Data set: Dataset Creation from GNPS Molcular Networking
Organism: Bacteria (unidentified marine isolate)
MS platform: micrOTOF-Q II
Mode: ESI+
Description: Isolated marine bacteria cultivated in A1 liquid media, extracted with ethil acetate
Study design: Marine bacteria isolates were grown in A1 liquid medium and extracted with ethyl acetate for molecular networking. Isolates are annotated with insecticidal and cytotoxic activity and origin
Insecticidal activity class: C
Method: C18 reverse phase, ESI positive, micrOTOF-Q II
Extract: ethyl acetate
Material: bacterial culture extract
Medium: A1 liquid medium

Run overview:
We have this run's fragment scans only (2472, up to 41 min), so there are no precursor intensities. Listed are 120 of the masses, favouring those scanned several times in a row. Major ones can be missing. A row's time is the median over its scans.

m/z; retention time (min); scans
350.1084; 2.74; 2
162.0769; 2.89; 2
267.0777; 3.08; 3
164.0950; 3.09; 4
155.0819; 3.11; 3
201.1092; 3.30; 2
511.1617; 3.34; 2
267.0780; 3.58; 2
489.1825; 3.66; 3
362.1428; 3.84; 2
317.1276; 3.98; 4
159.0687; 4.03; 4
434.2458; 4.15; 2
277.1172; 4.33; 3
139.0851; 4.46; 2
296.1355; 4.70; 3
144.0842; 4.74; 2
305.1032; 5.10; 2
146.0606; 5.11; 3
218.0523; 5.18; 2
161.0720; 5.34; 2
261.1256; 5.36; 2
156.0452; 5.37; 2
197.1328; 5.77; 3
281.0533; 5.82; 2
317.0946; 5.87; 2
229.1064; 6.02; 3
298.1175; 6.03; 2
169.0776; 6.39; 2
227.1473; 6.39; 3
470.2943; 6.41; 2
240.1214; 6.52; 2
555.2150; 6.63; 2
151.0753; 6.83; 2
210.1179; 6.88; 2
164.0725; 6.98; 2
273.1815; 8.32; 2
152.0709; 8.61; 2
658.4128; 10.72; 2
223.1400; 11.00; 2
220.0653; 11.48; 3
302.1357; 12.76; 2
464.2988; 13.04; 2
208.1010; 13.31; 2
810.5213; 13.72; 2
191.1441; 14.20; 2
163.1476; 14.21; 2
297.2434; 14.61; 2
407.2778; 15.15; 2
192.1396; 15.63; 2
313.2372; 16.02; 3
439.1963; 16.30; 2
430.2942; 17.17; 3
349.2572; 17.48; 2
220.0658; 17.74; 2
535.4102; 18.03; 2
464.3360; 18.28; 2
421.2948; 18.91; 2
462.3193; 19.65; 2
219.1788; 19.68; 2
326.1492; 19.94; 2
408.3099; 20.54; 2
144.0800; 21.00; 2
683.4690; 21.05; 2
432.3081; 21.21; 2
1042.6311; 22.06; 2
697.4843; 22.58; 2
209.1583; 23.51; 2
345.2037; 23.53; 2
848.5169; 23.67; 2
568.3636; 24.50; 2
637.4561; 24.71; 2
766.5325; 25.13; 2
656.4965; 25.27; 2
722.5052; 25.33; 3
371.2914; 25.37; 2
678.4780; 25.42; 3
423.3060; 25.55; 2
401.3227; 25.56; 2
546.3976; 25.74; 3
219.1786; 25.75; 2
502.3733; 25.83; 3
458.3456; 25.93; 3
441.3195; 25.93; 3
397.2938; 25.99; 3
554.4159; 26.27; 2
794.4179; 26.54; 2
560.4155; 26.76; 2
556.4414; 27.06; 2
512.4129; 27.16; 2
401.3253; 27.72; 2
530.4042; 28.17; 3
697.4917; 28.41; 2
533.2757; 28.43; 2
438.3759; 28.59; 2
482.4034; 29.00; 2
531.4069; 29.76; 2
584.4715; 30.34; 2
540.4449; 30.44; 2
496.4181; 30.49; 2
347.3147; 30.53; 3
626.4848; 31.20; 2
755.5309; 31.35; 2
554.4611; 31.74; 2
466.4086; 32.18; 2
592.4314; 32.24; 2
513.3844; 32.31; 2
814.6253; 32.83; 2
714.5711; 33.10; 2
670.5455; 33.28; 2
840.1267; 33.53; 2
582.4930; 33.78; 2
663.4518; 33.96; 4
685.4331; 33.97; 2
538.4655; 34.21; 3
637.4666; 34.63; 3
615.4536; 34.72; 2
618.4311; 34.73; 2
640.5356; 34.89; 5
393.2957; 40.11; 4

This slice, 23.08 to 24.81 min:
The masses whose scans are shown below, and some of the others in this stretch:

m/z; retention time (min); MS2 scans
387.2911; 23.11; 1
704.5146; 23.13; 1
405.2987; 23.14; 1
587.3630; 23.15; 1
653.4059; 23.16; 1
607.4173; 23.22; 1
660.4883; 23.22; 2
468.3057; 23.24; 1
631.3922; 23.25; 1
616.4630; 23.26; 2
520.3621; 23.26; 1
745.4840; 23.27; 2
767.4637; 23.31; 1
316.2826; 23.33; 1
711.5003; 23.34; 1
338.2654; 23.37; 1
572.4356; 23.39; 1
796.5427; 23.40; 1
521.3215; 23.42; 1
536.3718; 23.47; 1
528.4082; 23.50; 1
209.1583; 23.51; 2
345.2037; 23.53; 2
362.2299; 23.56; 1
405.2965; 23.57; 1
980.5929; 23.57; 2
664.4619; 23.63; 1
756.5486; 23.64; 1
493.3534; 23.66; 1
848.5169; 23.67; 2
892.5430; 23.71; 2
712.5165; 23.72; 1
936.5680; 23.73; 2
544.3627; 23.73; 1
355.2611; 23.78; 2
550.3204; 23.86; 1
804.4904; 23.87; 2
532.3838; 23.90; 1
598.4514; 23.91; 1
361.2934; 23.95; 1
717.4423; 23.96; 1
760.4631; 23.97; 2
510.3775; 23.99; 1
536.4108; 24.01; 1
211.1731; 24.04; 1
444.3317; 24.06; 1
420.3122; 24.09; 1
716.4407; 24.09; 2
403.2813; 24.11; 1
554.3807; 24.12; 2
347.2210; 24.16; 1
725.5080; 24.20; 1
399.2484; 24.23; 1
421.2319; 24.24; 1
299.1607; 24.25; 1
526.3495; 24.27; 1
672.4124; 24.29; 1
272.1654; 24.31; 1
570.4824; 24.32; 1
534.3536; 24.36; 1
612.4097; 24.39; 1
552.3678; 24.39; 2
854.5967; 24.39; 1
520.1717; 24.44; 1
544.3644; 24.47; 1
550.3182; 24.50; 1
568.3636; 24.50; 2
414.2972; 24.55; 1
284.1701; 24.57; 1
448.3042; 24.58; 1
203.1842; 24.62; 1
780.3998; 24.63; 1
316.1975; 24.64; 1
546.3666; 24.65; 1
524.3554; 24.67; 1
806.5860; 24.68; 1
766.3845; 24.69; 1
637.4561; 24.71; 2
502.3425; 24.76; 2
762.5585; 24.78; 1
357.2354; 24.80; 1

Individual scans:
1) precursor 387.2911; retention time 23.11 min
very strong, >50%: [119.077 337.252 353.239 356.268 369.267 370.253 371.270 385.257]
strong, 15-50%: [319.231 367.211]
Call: Ion formula probably C25H39O3+. This ion alone may not settle the call. Some main peaks are unassigned, so the spectrum may be mixed.

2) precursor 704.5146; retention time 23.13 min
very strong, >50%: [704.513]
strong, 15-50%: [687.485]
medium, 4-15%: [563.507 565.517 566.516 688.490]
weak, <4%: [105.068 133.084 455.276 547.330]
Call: Candidate ion formulas, none certain: C40H70N3O7+ 0.23; C38H75NO8P+ 0.09; C38H71N3NaO7+ 0.08. Neutral losses: NH3 to 687.485.

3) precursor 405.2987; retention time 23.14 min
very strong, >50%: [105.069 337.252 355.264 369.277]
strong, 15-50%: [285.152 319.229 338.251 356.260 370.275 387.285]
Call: Composition C25H41O4+; not identified further. Class: Steroids and steroid derivatives.
Annotated peaks:
  105.069 C8H9+
  337.252 C24H33O+
  355.264 C24H35O2+
  369.277 C25H37O2+ (2 H2O lost)
  387.285 C25H39O3+ (H2O lost)

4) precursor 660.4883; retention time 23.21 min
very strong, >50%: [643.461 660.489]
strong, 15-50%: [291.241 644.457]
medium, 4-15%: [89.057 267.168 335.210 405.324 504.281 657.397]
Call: Ion formula probably C32H70NO12+. Class: Organooxygen compounds. A better scan would help confirm this.
Annotated peaks:
  643.461 C32H67O12+ (NH3 lost)
  644.457 C31H66NO12+ (CH4 lost)
  660.489 C32H70NO12+ precursor

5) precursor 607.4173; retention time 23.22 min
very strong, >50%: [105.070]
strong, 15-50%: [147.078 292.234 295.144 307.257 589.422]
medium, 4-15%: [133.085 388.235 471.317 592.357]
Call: Small ions: 105.070 C8H9+.

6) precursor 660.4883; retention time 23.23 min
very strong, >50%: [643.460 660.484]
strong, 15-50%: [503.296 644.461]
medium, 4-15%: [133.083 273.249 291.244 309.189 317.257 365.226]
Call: Tentatively CCCCCCCCCCOCCOCCOCCOCCOCCOCCOCCOCCOCCOCCOCCO or a related isomer (C32H66O12, [M+NH4]+). Class: Organooxygen compounds. A better scan would help confirm this.
Annotated peaks:
  309.189 C14H29O7+
  643.460 C32H67O12+ (NH3 lost)
  660.484 C32H70NO12+ precursor

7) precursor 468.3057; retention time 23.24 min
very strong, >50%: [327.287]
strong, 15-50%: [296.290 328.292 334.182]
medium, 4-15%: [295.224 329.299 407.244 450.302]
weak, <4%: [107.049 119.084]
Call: Fragments are those of a lysophosphatidylethanolamine. Mass fits LPE 17:0, C22H46NO7P, as [M+H]+.
Annotated peaks:
  327.287 C20H39O3+ (C2H8NO4P lost)

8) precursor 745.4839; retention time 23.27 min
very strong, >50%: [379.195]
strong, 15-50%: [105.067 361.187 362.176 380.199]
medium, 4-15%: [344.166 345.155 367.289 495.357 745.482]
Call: Candidate ion formulas, none certain: C38H69N2O12+ 0.27.

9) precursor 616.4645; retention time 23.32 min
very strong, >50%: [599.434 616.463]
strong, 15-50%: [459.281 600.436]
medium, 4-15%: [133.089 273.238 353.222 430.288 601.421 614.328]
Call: Likely formula C30H62O11 ([M+NH4]+, ion C30H66NO11+). Class: Organooxygen compounds. A better scan would help confirm this.
Annotated peaks:
  459.281 C20H43O11+ (C10H23N lost)
  599.434 C30H63O11+ (NH3 lost)
  616.463 C30H66NO11+ precursor
Possible structures for C30H62O11 [M+NH4]+ (probability):
  CCCCCCCCCCOCCOCCOCCOCCOCCOCCOCCOCCOCCOCCO: 0.47
  none of these: 0.53

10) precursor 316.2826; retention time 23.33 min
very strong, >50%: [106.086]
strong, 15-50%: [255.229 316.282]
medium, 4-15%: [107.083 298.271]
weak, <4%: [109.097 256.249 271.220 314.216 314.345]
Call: Ion formula probably C18H38NO3+. A better scan would help confirm this.
Annotated peaks:
  106.086 C4H12NO2+
  255.229 C16H31O2+ (C2H7NO lost)
  298.271 C18H36NO2+ (H2O lost)
  316.282 C18H38NO3+ precursor

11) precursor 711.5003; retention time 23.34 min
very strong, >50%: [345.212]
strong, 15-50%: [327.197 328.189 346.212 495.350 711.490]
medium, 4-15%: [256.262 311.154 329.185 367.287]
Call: Candidate ion formulas, none certain: C35H71N2O12+ 0.08.

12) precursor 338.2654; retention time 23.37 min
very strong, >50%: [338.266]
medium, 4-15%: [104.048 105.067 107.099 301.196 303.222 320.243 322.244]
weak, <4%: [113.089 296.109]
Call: Composition C18H37NNaO3+; not identified further. This ion alone may not settle the call.

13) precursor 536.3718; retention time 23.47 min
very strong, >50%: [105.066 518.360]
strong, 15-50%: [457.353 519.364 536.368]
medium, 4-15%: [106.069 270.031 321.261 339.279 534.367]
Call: Candidate ion formulas, none certain: C29H50N3O6+ 0.24. Neutral losses: H2O to 518.360.

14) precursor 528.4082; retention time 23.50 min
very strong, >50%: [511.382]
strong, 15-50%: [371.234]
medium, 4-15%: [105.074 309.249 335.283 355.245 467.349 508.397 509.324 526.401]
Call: Likely formula C26H54O9 ([M+NH4]+, ion C26H58NO9+). A better scan would help confirm this.
Annotated peaks:
  511.382 C26H55O9+ (NH3 lost)
Possible structures for C26H54O9 [M+NH4]+ (probability):
  CCCCCCCCCCOCCOCCOCCOCCOCCOCCOCCOCCO: 0.35
  CC(C)CCCCCCCOCCOCCOCCOCCOCCOCCOCCOCCO: 0.03
  CCCCCC(CCC)COCCOCCOCCOCCOCCOCCOCCOCCO: 0.03
  none of these: 0.59

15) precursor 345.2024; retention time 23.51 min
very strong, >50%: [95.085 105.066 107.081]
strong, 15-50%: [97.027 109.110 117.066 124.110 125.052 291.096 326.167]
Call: Candidate ion formulas, none certain: C16H29N2O6+ 0.15.

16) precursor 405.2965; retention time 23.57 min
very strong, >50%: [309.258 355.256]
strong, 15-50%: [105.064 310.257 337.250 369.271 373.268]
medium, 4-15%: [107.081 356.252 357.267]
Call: Ion formula probably C25H41O4+. The call may need more than this one scan. Some main peaks are unassigned, so the spectrum may be mixed.

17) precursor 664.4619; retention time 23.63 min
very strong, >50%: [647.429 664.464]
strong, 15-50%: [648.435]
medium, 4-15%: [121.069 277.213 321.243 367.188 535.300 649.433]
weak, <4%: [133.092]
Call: Composition C34H66NO11+; not identified further. A better scan would help confirm this.
Annotated peaks:
  277.213 C18H29O2+
  321.243 C20H33O3+
  647.429 C34H63O11+ (NH3 lost)
  648.435 C33H62NO11+ (CH4 lost)
  664.464 C34H66NO11+ precursor

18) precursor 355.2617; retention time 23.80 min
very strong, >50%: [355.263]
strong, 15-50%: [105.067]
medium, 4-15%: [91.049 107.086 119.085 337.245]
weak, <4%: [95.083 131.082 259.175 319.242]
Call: Neutral losses: 2 H2O to 319.242. Small ions: 107.086 C8H11+.

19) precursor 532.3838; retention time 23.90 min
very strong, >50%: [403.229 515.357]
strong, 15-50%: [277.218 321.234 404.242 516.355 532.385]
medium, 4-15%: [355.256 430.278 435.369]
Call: Composition C28H54NO8+; not identified further. Class: Benzene and substituted derivatives.
Annotated peaks:
  277.218 C18H29O2+
  403.229 C20H35O8+ (C8H19N lost)
  430.278 C22H40NO7+ (C6H14O lost)
  515.357 C28H51O8+ (NH3 lost)
  516.355 C27H50NO8+ (CH4 lost)
  532.385 C28H54NO8+ precursor

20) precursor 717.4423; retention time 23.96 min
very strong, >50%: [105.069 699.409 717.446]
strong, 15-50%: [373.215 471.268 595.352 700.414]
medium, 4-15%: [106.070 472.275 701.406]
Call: Candidate ion formulas, none certain: C38H61N4O9+ 0.24.

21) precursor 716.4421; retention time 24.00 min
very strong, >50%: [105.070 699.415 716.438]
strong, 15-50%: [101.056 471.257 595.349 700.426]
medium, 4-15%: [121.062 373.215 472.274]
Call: Candidate ion formulas, none certain: C46H58N3O4+ 0.28; C39H62N3O9+ 0.13. Neutral losses: NH3 to 699.415.

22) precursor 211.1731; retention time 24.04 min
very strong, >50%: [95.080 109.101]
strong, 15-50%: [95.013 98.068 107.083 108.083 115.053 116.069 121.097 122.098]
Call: Unassigned.

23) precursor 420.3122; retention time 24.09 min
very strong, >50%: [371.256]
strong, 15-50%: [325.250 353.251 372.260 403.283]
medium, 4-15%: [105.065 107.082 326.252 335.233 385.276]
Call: Likely formula C25H38O4 ([M+NH4]+, ion C25H42NO4+). Class: Steroids and steroid derivatives.
Annotated peaks:
  325.250 C23H33O+
  335.233 C24H31O+
  371.256 C24H35O3+
  385.276 C25H37O3+ (H2O + NH3 lost)
  403.283 C25H39O4+ (NH3 lost)
Possible structures for C25H38O4 [M+NH4]+ (probability):
  COC(=O)CCC(C)C1CCC2C3CCC4CC(=O)CCC4(C)C3CC(=O)C12C: 0.11
  5beta-Cholanic acid 3,7-dione methyl ester, COC(=O)CCC(C)C1CCC2C3C(=O)CC4CC(=O)CCC4(C)C3CCC12C: 0.10
  Methyl 3,6-dioxo-5beta-cholan-24-oate, COC(=O)CCC(C)C1CCC2C3CC(=O)C4CC(=O)CCC4(C)C3CCC12C: 0.06
  none of these: 0.73

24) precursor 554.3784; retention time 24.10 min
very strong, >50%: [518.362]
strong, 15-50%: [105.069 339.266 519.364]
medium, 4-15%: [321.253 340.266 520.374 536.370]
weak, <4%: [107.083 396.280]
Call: Composition C34H52NO5+; not identified further. Class: Steroids and steroid derivatives.
Annotated peaks:
  105.069 C8H9+
  321.253 C24H33+
  339.266 C24H35O+
  518.362 C34H48NO3+ (2 H2O lost)
  536.370 C34H50NO4+ (H2O lost)
Possible structures for C34H51NO5 [M+H]+ (probability):
  CC(CCC(=O)NCC(=O)OCCc1ccccc1)C1CCC2C3C(O)CC4CC(O)CCC4(C)C3CCC12C (in silico): 0.06
  CC(CCC(=O)NCC(=O)OCCc1ccccc1)C1CCC2C3CCC4CC(O)CCC4(C)C3CC(O)C12C (in silico): 0.04
  none of these: 0.90

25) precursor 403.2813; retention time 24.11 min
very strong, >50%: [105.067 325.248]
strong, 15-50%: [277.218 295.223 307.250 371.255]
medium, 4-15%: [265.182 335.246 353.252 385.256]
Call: Ion formula probably C25H39O4+. This ion alone may not settle the call. Some main peaks are unassigned, so the spectrum may be mixed.

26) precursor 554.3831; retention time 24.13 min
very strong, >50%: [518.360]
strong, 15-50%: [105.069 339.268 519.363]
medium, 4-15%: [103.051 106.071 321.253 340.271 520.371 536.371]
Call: Composition C34H52NO5+; not identified further. Class: Steroids and steroid derivatives.
Annotated peaks:
  105.069 C8H9+
  321.253 C24H33+
  339.268 C24H35O+
  518.360 C34H48NO3+ (2 H2O lost)
  536.371 C34H50NO4+ (H2O lost)
Possible structures for C34H51NO5 [M+H]+ (probability):
  CC(CCC(=O)NCC(=O)OCCc1ccccc1)C1CCC2C3C(O)CC4CC(O)CCC4(C)C3CCC12C (in silico): 0.06
  CC(CCC(=O)NCC(=O)OCCc1ccccc1)C1CCC2C3CCC4CC(O)CCC4(C)C3CC(O)C12C (in silico): 0.04
  none of these: 0.90

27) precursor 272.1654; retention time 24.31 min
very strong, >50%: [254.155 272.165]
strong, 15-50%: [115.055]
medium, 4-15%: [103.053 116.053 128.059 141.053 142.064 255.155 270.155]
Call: Ion formula probably C17H22NO2+.
Annotated peaks:
  103.053 C8H7+ (C9H15NO2 lost)
  115.055 C9H7+ (C8H15NO2 lost)
  142.064 C10H8N+ (C7H14O2 lost)
  254.155 C17H20NO+ (H2O lost)
  272.165 C17H22NO2+ precursor

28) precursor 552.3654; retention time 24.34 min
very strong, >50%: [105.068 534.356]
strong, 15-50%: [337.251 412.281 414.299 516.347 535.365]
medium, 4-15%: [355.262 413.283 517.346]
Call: Candidate ion formulas, none certain: C32H51NNaO5+ 0.35. Neutral losses: H2O to 534.356.

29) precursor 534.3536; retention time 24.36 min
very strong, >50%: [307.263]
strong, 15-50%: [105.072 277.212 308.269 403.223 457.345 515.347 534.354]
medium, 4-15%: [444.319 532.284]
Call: No confident match or formula.

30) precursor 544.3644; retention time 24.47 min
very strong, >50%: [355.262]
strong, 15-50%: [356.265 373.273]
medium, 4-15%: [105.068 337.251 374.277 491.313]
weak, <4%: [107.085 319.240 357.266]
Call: Likely formula C32H46O6 ([M+NH4]+, ion C32H50NO6+). Class: Steroids and steroid derivatives.
Annotated peaks:
  105.068 C8H9+
  337.251 C24H33O+
  355.262 C24H35O2+ (C8H15NO4 lost)
  373.273 C24H37O3+ (C8H13NO3 lost)
  491.313 C32H43O4+ (2 H2O + NH3 lost)

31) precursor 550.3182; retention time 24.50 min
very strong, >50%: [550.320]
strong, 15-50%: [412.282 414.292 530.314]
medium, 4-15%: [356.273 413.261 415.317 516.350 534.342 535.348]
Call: Neutral losses: HF to 530.314.

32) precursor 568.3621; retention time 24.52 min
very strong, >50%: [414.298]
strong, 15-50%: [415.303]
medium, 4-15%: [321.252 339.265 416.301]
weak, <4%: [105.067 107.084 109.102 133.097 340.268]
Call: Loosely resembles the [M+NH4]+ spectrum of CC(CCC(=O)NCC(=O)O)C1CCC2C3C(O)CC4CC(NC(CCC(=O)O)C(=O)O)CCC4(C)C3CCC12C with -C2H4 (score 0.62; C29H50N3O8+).

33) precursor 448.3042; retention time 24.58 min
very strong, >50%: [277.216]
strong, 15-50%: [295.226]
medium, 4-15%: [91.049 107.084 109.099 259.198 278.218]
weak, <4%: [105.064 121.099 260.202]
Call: Ion formula probably C26H42NO5+.
Annotated peaks:
  107.084 C8H11+
  109.099 C8H13+
  277.216 C18H29O2+ (C8H13NO3 lost)
  295.226 C18H31O3+ (C8H11NO2 lost)

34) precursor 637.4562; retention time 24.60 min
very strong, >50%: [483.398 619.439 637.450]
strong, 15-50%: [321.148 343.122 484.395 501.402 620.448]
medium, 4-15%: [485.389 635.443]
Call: Neutral losses: H2O to 619.439.

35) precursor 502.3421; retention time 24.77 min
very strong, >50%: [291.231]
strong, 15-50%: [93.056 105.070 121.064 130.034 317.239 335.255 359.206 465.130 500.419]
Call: No confident match or formula.

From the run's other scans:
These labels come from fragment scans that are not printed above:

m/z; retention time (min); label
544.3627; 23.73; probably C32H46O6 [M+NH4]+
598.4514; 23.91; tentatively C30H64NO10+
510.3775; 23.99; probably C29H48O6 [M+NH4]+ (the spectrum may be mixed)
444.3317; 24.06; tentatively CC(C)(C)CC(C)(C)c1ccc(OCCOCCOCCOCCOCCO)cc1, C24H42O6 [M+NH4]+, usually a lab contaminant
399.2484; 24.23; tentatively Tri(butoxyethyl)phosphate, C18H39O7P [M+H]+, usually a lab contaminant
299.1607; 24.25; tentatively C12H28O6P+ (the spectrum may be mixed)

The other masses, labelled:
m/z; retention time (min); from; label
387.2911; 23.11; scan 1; tentatively C25H39O3+ (the spectrum may be mixed)
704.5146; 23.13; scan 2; unknown
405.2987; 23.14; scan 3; C25H41O4+
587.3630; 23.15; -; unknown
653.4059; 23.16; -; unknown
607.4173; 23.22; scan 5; unknown
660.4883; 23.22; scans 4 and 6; tentatively CCCCCCCCCCOCCOCCOCCOCCOCCOCCOCCOCCOCCOCCOCCO or an isomer, C32H66O12 [M+NH4]+, usually a lab contaminant
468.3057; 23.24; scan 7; LPE 17:0, C22H46NO7P [M+H]+
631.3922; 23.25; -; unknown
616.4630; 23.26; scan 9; probably C30H62O11 [M+NH4]+
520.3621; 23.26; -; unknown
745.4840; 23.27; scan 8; unknown
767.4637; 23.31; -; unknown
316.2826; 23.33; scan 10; tentatively C18H38NO3+
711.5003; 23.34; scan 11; unknown
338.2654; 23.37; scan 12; probably C18H37NNaO3+
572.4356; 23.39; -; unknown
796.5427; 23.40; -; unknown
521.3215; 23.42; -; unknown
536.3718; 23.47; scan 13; unknown
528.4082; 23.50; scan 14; probably C26H54O9 [M+NH4]+
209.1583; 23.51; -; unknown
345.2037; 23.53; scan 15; unknown
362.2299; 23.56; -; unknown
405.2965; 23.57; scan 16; tentatively C25H41O4+ (the spectrum may be mixed)
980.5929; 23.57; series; probably a PEG-type polymer or detergent, one of a series with steps of C2H4O
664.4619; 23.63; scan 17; probably C34H66NO11+
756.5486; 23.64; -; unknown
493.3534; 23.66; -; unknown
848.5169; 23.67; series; probably a PEG-type polymer or detergent, one of a series with steps of C2H4O
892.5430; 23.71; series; probably a PEG-type polymer or detergent, one of a series with steps of C2H4O
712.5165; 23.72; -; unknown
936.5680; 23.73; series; probably a PEG-type polymer or detergent, one of a series with steps of C2H4O
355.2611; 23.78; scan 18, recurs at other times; unknown (perhaps background, or a peak's tail)
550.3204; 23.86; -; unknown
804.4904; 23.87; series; probably a PEG-type polymer or detergent, one of a series with steps of C2H4O
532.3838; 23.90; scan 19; C28H54NO8+
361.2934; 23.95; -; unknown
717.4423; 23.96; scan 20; unknown
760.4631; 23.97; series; probably a PEG-type polymer or detergent, one of a series with steps of C2H4O
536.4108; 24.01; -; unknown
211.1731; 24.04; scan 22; unknown
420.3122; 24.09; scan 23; probably C25H38O4 [M+NH4]+
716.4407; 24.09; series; probably a PEG-type polymer or detergent, one of a series with steps of C2H4O
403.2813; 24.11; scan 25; tentatively C25H39O4+ (the spectrum may be mixed)
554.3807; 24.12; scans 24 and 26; C34H52NO5+
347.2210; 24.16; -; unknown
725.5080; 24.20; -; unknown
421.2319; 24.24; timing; probably [M+Na]+ of the molecule that gives 399.2484 (tentatively Tri(butoxyethyl)phosphate), usually a lab contaminant
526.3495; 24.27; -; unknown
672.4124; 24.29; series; probably a PEG-type polymer or detergent, one of a series with steps of C2H4O
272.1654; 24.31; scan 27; tentatively C17H22NO2+
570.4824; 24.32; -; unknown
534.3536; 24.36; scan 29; unknown
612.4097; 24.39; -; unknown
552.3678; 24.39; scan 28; unknown
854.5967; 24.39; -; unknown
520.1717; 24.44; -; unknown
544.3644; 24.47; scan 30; probably C32H46O6 [M+NH4]+
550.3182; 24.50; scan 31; unknown
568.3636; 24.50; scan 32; unknown
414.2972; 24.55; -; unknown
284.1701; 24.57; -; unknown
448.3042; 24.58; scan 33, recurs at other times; tentatively C26H42NO5+ (perhaps background, or a peak's tail)
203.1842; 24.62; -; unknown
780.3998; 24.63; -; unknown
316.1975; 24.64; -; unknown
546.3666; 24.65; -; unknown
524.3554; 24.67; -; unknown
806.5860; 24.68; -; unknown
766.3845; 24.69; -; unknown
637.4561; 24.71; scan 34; unknown
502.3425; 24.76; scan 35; unknown
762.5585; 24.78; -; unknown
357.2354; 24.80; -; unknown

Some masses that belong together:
- At 24.23 min, 2 masses probably come from one molecule, tentatively Tri(butoxyethyl)phosphate (C18H39O7P), usually a lab contaminant: 399.2484 [M+H]+ and 421.2319 [M+Na]+.